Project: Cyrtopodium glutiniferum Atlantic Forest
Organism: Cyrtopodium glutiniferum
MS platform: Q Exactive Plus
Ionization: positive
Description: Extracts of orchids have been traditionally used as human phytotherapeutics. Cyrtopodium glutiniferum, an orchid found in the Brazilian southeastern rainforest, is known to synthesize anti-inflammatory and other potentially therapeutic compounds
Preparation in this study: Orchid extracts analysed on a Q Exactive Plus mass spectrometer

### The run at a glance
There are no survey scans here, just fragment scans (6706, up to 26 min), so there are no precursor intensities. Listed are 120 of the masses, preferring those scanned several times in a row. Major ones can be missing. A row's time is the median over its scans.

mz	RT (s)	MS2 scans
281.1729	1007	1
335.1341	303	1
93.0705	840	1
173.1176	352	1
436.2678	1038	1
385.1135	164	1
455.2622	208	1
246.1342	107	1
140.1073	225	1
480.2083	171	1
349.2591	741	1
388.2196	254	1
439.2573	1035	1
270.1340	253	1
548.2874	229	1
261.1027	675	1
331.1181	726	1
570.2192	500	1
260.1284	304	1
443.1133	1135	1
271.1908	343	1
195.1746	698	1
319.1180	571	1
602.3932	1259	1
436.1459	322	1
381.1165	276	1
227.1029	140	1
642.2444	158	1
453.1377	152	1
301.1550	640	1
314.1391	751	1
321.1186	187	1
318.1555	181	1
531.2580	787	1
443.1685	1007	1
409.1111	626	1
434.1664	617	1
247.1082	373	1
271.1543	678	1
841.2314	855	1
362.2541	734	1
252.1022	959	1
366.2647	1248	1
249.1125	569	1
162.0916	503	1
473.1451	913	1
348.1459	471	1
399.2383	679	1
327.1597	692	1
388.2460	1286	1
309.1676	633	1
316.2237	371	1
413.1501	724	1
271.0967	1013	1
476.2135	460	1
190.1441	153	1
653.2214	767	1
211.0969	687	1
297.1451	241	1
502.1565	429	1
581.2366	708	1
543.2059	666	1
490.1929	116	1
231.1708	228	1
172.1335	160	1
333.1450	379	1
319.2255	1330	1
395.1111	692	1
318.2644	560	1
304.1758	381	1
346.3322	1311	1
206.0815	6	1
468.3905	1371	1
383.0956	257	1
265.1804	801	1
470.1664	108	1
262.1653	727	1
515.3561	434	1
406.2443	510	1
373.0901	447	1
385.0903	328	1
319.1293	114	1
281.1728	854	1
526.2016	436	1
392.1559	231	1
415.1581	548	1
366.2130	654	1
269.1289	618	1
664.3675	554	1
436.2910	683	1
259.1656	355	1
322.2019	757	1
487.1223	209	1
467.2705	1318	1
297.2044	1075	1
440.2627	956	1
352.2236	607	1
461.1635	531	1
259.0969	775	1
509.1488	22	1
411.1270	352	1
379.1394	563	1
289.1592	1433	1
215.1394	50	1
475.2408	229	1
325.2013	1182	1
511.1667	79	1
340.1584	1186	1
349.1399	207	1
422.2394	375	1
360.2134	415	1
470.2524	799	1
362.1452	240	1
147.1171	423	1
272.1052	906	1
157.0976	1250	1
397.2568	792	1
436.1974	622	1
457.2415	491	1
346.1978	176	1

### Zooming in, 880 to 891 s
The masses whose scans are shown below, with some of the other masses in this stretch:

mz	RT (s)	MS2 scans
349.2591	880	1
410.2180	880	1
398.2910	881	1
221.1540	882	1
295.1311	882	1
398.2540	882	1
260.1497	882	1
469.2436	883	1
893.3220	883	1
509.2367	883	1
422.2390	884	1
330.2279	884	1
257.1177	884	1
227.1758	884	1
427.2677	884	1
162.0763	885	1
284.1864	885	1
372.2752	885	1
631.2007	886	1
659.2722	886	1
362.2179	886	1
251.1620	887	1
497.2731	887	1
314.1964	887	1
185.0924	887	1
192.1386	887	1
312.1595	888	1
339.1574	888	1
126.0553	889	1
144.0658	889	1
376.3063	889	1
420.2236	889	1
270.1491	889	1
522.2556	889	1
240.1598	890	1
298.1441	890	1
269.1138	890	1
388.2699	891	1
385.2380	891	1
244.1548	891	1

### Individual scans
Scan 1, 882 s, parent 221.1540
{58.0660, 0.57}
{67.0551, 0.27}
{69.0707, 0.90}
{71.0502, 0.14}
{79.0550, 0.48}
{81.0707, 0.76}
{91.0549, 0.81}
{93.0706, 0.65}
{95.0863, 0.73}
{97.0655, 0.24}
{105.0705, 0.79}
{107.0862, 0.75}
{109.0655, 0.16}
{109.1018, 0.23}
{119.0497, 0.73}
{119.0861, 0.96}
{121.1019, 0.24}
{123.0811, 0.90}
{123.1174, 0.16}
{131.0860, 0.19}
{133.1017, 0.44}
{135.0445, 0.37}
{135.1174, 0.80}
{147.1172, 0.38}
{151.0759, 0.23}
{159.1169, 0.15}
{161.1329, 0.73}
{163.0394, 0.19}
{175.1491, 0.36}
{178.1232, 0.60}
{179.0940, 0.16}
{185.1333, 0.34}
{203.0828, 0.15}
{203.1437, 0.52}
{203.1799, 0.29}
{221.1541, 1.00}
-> The ion is C14H21O2+.
Peak assignments:
221.1541 C14H21O2+ precursor
203.1437 C14H19O+ loss of H2O
185.1333 C14H17+ loss of 2 H2O
175.1491 C13H19+ loss of CH2O2
161.1329 C12H17+ loss of C2H4O2
159.1169 C12H15+ loss of C2H6O2
151.0759 C9H11O2+ loss of C5H10
147.1172 C11H15+ loss of C3H6O2
135.1174 C10H15+ loss of C4H6O2
135.0445 C8H7O2+ loss of C6H14
133.1017 C10H13+ loss of C4H8O2
131.0860 C10H11+ loss of C4H10O2
123.1174 C9H15+ loss of C5H6O2
123.0811 C8H11O+ loss of C6H10O
121.1019 C9H13+
119.0861 C9H11+
119.0497 C8H7O+
109.1018 C8H13+
109.0655 C7H9O+
107.0862 C8H11+
105.0705 C8H9+
97.0655 C6H9O+
95.0863 C7H11+
93.0706 C7H9+
91.0549 C7H7+
81.0707 C6H9+
79.0550 C6H7+
71.0502 C4H7O+
69.0707 C5H9+
67.0551 C5H7+

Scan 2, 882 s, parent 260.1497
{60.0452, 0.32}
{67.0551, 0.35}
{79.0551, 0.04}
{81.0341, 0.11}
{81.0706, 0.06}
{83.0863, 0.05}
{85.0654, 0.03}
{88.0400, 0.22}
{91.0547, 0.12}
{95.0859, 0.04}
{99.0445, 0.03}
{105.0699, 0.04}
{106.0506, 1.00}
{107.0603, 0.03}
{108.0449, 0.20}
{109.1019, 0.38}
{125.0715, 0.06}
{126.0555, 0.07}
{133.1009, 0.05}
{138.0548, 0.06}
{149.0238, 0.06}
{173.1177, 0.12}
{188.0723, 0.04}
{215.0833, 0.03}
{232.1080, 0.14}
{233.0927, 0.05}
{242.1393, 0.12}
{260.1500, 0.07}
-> Ion C12H22NO5+, likely [M+H]+ of C12H21NO5; structure open.
Peak assignments:
260.1500 C12H22NO5+ precursor
242.1393 C12H20NO4+ loss of H2O
173.1177 C9H17O3+ loss of C3H5NO2
138.0548 C7H8NO2+
133.1009 C10H13+
126.0555 C6H8NO2+
109.1019 C8H13+
108.0449 C6H6NO+
106.0506 C3H8NO3+
91.0547 C7H7+
88.0400 C3H6NO2+
83.0863 C6H11+
81.0706 C6H9+
81.0341 C5H5O+
79.0551 C6H7+
67.0551 C5H7+
60.0452 C2H6NO+

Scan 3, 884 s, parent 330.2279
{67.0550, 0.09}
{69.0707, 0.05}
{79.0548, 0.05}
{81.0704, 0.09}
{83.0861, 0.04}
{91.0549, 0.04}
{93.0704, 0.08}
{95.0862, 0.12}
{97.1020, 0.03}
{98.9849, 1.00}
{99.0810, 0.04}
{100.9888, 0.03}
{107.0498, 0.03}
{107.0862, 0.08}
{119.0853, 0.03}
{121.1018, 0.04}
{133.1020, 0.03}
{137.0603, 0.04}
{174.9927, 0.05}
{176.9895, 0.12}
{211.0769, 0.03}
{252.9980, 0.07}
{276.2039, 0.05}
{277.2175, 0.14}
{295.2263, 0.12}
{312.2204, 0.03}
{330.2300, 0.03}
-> Best ion formula, uncertain: C17H32NO5+. Some main peaks are unassigned, so the spectrum may be mixed.

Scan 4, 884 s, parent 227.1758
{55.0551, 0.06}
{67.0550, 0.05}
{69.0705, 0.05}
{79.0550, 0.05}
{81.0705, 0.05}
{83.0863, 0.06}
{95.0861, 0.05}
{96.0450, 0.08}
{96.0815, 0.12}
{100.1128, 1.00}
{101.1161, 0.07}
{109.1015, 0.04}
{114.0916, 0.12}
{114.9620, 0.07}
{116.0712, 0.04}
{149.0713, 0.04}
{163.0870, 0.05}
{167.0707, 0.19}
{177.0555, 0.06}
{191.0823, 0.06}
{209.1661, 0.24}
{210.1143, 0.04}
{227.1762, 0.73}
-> The ion is C12H23N2O2+.
Peak assignments:
227.1762 C12H23N2O2+ precursor
209.1661 C12H21N2O+ loss of H2O
116.0712 C5H10NO2+
114.0916 C6H12NO+
109.1015 C8H13+
100.1128 C6H14N+
96.0815 C6H10N+
96.0450 C5H6NO+
95.0861 C7H11+
83.0863 C6H11+
81.0705 C6H9+
79.0550 C6H7+
69.0705 C5H9+
67.0550 C5H7+
55.0551 C4H7+

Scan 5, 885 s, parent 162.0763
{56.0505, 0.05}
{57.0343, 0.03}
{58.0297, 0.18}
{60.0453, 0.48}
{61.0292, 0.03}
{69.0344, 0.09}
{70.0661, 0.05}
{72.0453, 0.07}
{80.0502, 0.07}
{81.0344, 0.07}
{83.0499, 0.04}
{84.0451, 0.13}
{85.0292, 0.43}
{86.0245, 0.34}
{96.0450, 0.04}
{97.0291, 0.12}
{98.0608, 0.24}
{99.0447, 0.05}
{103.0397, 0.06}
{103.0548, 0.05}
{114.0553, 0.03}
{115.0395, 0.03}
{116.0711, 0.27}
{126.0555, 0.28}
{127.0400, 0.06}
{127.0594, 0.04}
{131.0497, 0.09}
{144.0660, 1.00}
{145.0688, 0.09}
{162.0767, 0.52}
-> The ion is C6H12NO4+.
Chance of each structure:
2-amino-3,4,5,6-tetrahydroxyhexanal, NC(C=O)C(O)C(O)C(O)CO as [M+H-H2O]+ 11%
Glucosamine, NC1C(O)OC(CO)C(O)C1O as [M+H-H2O]+ 5%
3-amino-2,3-dideoxy-scyllo-inosose, NC1CC(=O)C(O)C(O)C1O as [M+H]+ 3%
something else 81%
Peak assignments:
162.0767 C6H12NO4+ precursor
144.0660 C6H10NO3+ loss of H2O
127.0400 C6H7O3+ loss of H2O + NH3
126.0555 C6H8NO2+ loss of 2 H2O
116.0711 C5H10NO2+ loss of CH2O2
103.0397 C4H7O3+ loss of C2H5NO
99.0447 C5H7O2+ loss of CH5NO2
98.0608 C5H8NO+ loss of CH2O2 + H2O
97.0291 C5H5O2+
86.0245 C3H4NO2+ loss of C3H8O2
85.0292 C4H5O2+ loss of C2H7NO2
84.0451 C4H6NO+ loss of C2H6O3
81.0344 C5H5O+
80.0502 C5H6N+
72.0453 C3H6NO+ loss of C3H6O3
70.0661 C4H8N+ loss of C2H4O4
69.0344 C4H5O+ loss of C2H7NO3
60.0453 C2H6NO+
58.0297 C2H4NO+
56.0505 C3H6N+

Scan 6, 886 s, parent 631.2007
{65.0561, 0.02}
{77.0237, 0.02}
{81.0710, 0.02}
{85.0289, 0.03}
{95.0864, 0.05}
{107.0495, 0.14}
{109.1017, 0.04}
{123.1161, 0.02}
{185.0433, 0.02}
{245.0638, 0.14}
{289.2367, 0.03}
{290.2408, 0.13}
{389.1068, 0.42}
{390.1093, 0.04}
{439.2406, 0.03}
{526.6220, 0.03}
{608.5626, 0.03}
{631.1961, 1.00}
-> Small ions: 109.1017 C8H13+, 107.0495 C7H7O+, 95.0864 C7H11+, 85.0289 C4H5O2+, 77.0237 C2H5O3+.

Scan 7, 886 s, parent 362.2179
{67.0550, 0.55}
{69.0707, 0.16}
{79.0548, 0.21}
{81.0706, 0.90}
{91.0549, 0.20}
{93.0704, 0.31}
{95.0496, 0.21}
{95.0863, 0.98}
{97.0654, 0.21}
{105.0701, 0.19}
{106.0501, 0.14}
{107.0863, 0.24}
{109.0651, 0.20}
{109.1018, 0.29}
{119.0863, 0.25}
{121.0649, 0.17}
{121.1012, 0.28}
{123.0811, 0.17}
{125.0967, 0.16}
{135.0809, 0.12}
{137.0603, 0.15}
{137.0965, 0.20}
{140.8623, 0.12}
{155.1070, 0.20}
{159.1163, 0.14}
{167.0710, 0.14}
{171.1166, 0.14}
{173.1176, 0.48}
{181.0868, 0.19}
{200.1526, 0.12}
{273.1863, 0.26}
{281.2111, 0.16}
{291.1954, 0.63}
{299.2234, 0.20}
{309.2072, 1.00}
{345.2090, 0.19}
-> Best ion formula, uncertain: C17H32NO7+. The call may need more than this one scan.
Peak assignments:
181.0868 C10H13O3+
173.1176 C9H17O3+
167.0710 C9H11O3+
155.1070 C9H15O2+
137.0965 C9H13O+
137.0603 C8H9O2+
135.0809 C9H11O+
125.0967 C8H13O+
123.0811 C8H11O+
121.1012 C9H13+
121.0649 C8H9O+
119.0863 C9H11+
109.1018 C8H13+
109.0651 C7H9O+
107.0863 C8H11+
105.0701 C8H9+
97.0654 C6H9O+
95.0863 C7H11+
95.0496 C6H7O+
93.0704 C7H9+
91.0549 C7H7+
81.0706 C6H9+
79.0548 C6H7+
69.0707 C5H9+
67.0550 C5H7+

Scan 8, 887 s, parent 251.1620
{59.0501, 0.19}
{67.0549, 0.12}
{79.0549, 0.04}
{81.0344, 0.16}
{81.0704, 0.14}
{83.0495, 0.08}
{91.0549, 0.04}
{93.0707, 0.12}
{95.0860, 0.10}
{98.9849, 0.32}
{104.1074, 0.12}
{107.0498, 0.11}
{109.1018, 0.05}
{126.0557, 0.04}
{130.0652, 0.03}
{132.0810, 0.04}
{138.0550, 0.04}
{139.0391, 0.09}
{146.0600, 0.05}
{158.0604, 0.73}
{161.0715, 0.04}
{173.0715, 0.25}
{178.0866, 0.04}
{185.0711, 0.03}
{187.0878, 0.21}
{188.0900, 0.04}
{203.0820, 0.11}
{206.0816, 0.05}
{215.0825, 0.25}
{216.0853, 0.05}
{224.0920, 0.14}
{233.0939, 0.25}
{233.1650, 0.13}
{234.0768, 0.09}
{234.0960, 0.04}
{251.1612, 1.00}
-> Small ions: 109.1018 C8H13+, 104.1074 C5H14NO+, 95.0860 C7H11+, 83.0495 C5H7O+, 81.0704 C6H9+, 67.0549 C5H7+.

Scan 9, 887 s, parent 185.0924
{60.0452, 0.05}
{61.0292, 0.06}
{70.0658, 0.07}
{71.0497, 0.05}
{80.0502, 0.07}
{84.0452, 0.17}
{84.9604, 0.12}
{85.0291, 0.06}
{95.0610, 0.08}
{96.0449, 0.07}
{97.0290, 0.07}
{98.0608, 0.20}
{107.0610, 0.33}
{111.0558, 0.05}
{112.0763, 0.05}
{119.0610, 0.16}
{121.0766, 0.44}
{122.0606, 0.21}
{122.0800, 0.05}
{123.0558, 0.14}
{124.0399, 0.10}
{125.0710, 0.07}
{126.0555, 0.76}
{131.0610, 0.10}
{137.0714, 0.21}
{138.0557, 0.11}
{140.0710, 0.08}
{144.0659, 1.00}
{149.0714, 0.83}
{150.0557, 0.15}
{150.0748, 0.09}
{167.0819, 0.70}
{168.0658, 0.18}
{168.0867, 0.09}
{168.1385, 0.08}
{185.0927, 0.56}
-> The ion is C8H13N2O3+.
Peak assignments:
185.0927 C8H13N2O3+ precursor
168.0658 C8H10NO3+ loss of NH3
167.0819 C8H11N2O2+ loss of H2O
150.0557 C8H8NO2+ loss of H2O + NH3
149.0714 C8H9N2O+ loss of 2 H2O
144.0659 C6H10NO3+ loss of C2H3N
140.0710 C7H10NO2+ loss of CH3NO
138.0557 C7H8NO2+ loss of CH5NO
137.0714 C7H9N2O+ loss of CH4O2
131.0610 C8H7N2+ loss of 3 H2O
126.0555 C6H8NO2+ loss of C2H5NO
125.0710 C6H9N2O+ loss of C2H4O2
124.0399 C6H6NO2+ loss of C2H7NO
123.0558 C6H7N2O+ loss of C2H6O2
122.0606 C7H8NO+ loss of CH5NO2
121.0766 C7H9N2+ loss of CH2O2 + H2O
119.0610 C7H7N2+
112.0763 C6H10NO+ loss of C2H3NO2
111.0558 C5H7N2O+ loss of C3H6O2
107.0610 C6H7N2+ loss of C2H6O3
98.0608 C5H8NO+ loss of C3H5NO2
97.0290 C5H5O2+ loss of C3H8N2O
96.0449 C5H6NO+ loss of C3H7NO2
95.0610 C5H7N2+ loss of C3H6O3
85.0291 C4H5O2+
84.0452 C4H6NO+
80.0502 C5H6N+
71.0497 C4H7O+
70.0658 C4H8N+
61.0292 C2H5O2+
60.0452 C2H6NO+

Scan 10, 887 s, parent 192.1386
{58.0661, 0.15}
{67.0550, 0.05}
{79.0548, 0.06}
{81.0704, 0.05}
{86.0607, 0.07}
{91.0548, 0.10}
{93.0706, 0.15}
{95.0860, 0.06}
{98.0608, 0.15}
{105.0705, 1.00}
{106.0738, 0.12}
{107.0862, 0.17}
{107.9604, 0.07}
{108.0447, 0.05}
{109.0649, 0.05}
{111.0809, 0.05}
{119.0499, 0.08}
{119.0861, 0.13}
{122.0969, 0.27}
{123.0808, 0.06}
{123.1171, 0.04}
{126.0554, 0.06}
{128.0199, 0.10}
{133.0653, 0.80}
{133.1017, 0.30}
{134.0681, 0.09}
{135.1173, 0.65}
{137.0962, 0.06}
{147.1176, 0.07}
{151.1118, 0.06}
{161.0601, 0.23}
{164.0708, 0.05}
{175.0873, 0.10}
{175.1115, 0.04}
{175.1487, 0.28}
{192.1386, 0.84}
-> The ion is C12H18NO+.
Peak assignments:
192.1386 C12H18NO+ precursor
151.1118 C10H15O+ loss of C2H3N
147.1176 C11H15+ loss of CH3NO
137.0962 C9H13O+ loss of C3H5N
135.1173 C10H15+ loss of C2H3NO
133.1017 C10H13+ loss of C2H5NO
133.0653 C9H9O+ loss of C3H9N
123.1171 C9H15+ loss of C3H3NO
123.0808 C8H11O+ loss of C4H7N
122.0969 C8H12N+ loss of C4H6O
119.0861 C9H11+ loss of C3H7NO
119.0499 C8H7O+ loss of C4H11N
111.0809 C7H11O+ loss of C5H7N
109.0649 C7H9O+ loss of C5H9N
108.0447 C6H6NO+ loss of C6H12
107.0862 C8H11+ loss of C4H7NO
105.0705 C8H9+ loss of C4H9NO
98.0608 C5H8NO+ loss of C7H10
95.0860 C7H11+ loss of C5H7NO
93.0706 C7H9+ loss of C5H9NO
91.0548 C7H7+
86.0607 C4H8NO+
81.0704 C6H9+
79.0548 C6H7+
67.0550 C5H7+
58.0661 C3H8N+

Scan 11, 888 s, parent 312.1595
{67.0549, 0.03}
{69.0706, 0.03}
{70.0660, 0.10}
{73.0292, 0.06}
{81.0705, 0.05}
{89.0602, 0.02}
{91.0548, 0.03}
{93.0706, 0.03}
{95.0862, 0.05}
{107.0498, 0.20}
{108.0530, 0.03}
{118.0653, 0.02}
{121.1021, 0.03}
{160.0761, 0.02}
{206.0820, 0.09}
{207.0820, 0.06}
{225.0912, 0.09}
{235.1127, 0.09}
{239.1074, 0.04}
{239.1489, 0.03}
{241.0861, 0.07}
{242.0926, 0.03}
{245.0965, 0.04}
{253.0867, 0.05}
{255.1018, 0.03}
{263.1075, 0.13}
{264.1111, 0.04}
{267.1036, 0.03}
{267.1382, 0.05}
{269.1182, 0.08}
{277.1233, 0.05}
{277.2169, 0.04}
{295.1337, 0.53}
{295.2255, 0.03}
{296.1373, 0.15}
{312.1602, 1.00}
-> Reads as metal adduct ion.

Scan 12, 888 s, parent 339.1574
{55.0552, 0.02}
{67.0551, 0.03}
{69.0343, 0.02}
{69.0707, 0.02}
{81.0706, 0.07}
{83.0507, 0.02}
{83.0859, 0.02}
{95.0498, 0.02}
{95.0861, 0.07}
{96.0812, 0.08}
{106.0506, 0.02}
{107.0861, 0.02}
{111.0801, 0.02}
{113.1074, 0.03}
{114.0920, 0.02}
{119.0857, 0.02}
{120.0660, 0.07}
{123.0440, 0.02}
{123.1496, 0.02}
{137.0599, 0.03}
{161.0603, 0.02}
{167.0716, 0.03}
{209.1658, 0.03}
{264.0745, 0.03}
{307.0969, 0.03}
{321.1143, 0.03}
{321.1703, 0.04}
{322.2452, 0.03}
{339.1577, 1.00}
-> Best ion formula, uncertain: C16H28KO5+. This ion alone may not settle the call.

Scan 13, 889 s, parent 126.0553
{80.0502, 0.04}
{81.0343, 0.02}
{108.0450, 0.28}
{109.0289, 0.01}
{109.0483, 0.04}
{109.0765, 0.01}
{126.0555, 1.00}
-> The ion is C6H8NO2+.
Peak assignments:
126.0555 C6H8NO2+ precursor
109.0289 C6H5O2+ loss of NH3
108.0450 C6H6NO+ loss of H2O
81.0343 C5H5O+ loss of CH3NO
80.0502 C5H6N+ loss of CH2O2

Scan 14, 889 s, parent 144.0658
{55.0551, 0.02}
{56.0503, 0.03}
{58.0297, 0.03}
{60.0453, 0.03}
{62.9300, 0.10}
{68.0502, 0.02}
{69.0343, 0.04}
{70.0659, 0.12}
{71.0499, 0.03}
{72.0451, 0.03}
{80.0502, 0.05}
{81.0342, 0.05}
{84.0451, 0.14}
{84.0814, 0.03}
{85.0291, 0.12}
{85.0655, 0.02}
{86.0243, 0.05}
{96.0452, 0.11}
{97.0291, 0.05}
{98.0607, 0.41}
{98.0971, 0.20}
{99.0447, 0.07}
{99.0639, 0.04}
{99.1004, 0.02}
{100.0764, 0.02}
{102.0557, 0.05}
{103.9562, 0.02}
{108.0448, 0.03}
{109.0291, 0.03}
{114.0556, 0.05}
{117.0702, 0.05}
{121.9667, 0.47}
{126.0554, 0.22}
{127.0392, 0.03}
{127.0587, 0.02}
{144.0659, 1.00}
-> The ion is C6H10NO3+.
Peak assignments:
144.0659 C6H10NO3+ precursor
127.0392 C6H7O3+ loss of NH3
126.0554 C6H8NO2+ loss of H2O
114.0556 C5H8NO2+ loss of CH2O
109.0291 C6H5O2+ loss of H2O + NH3
108.0448 C6H6NO+ loss of 2 H2O
102.0557 C4H8NO2+ loss of C2H2O
100.0764 C5H10NO+ loss of CO2
99.0447 C5H7O2+ loss of CH3NO
98.0607 C5H8NO+ loss of CH2O2
97.0291 C5H5O2+ loss of CH5NO
96.0452 C5H6NO+ loss of CH4O2
86.0243 C3H4NO2+ loss of C3H6O
85.0655 C5H9O+ loss of CHNO2
85.0291 C4H5O2+ loss of C2H5NO
84.0451 C4H6NO+ loss of C2H4O2
81.0342 C5H5O+ loss of CH5NO2
80.0502 C5H6N+ loss of CH2O2 + H2O
72.0451 C3H6NO+ loss of C3H4O2
71.0499 C4H7O+ loss of C2H3NO2
70.0659 C4H8N+ loss of C2H2O3
69.0343 C4H5O+ loss of C2H5NO2
68.0502 C4H6N+ loss of C2H4O3
60.0453 C2H6NO+ loss of C4H4O2
58.0297 C2H4NO+ loss of C4H6O2
56.0503 C3H6N+ loss of C3H4O3
55.0551 C4H7+ loss of C2H3NO3

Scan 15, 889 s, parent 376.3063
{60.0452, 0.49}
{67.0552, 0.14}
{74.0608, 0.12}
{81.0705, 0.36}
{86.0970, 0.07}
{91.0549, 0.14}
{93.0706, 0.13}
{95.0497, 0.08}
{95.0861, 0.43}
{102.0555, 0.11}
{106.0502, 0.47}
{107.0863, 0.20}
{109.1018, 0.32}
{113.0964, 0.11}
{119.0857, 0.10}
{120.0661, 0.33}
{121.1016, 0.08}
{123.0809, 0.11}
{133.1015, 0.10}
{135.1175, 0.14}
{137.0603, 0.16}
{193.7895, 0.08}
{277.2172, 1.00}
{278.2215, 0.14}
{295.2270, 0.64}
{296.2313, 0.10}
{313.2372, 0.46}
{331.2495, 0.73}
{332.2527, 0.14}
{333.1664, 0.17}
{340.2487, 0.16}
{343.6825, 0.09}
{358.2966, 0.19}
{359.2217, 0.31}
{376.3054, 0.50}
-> Mass differences fit H2O to 358.2966, C2H7N to 331.2495. Small ions: 135.1175 C10H15+, 133.1015 C10H13+, 123.0809 C8H11O+, 121.1016 C9H13+, 120.0661 C4H10NO3+, 119.0857 C9H11+, 113.0964 C7H13O+, 109.1018 C8H13+, 107.0863 C8H11+, 106.0502 C3H8NO3+, 102.0555 C4H8NO2+, 95.0861 C7H11+, 95.0497 C6H7O+, 93.0706 C7H9+, 91.0549 C7H7+, 86.0970 C5H12N+, 81.0705 C6H9+, 74.0608 C3H8NO+, 60.0452 C2H6NO+.

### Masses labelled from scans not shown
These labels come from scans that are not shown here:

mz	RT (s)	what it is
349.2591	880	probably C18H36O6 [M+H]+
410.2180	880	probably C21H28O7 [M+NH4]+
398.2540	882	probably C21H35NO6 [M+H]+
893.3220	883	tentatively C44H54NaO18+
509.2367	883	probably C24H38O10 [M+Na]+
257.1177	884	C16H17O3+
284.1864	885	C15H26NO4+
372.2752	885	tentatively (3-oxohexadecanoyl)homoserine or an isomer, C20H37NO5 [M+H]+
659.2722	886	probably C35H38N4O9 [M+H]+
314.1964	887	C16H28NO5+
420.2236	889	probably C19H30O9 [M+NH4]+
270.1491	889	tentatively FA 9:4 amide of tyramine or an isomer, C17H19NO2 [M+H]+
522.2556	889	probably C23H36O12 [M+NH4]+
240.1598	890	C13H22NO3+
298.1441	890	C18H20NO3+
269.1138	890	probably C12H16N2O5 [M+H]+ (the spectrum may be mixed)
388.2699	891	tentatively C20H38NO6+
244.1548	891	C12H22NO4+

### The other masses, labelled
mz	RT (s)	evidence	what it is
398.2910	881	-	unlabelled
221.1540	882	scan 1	C14H21O2+
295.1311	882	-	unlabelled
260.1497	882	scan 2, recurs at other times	probably C12H21NO5 [M+H]+ (perhaps background, or a peak's tail)
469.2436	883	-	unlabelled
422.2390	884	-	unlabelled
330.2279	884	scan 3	tentatively C17H32NO5+ (the spectrum may be mixed)
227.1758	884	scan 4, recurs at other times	C12H23N2O2+ (perhaps background, or a peak's tail)
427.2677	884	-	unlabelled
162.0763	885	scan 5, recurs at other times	C6H12NO4+ (perhaps background, or a peak's tail)
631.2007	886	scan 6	unlabelled
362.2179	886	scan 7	tentatively C17H32NO7+
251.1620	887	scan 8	unlabelled
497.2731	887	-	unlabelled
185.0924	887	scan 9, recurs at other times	C8H13N2O3+ (perhaps background, or a peak's tail)
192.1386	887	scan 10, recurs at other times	C12H18NO+ (perhaps background, or a peak's tail)
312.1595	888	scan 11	probably a metal adduct ion
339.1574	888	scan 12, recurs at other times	tentatively C16H28KO5+ (perhaps background, or a peak's tail)
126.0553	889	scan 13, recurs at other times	C6H8NO2+ (perhaps background, or a peak's tail)
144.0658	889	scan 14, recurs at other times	C6H10NO3+ (perhaps background, or a peak's tail)
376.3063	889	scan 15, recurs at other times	unlabelled (perhaps background, or a peak's tail)
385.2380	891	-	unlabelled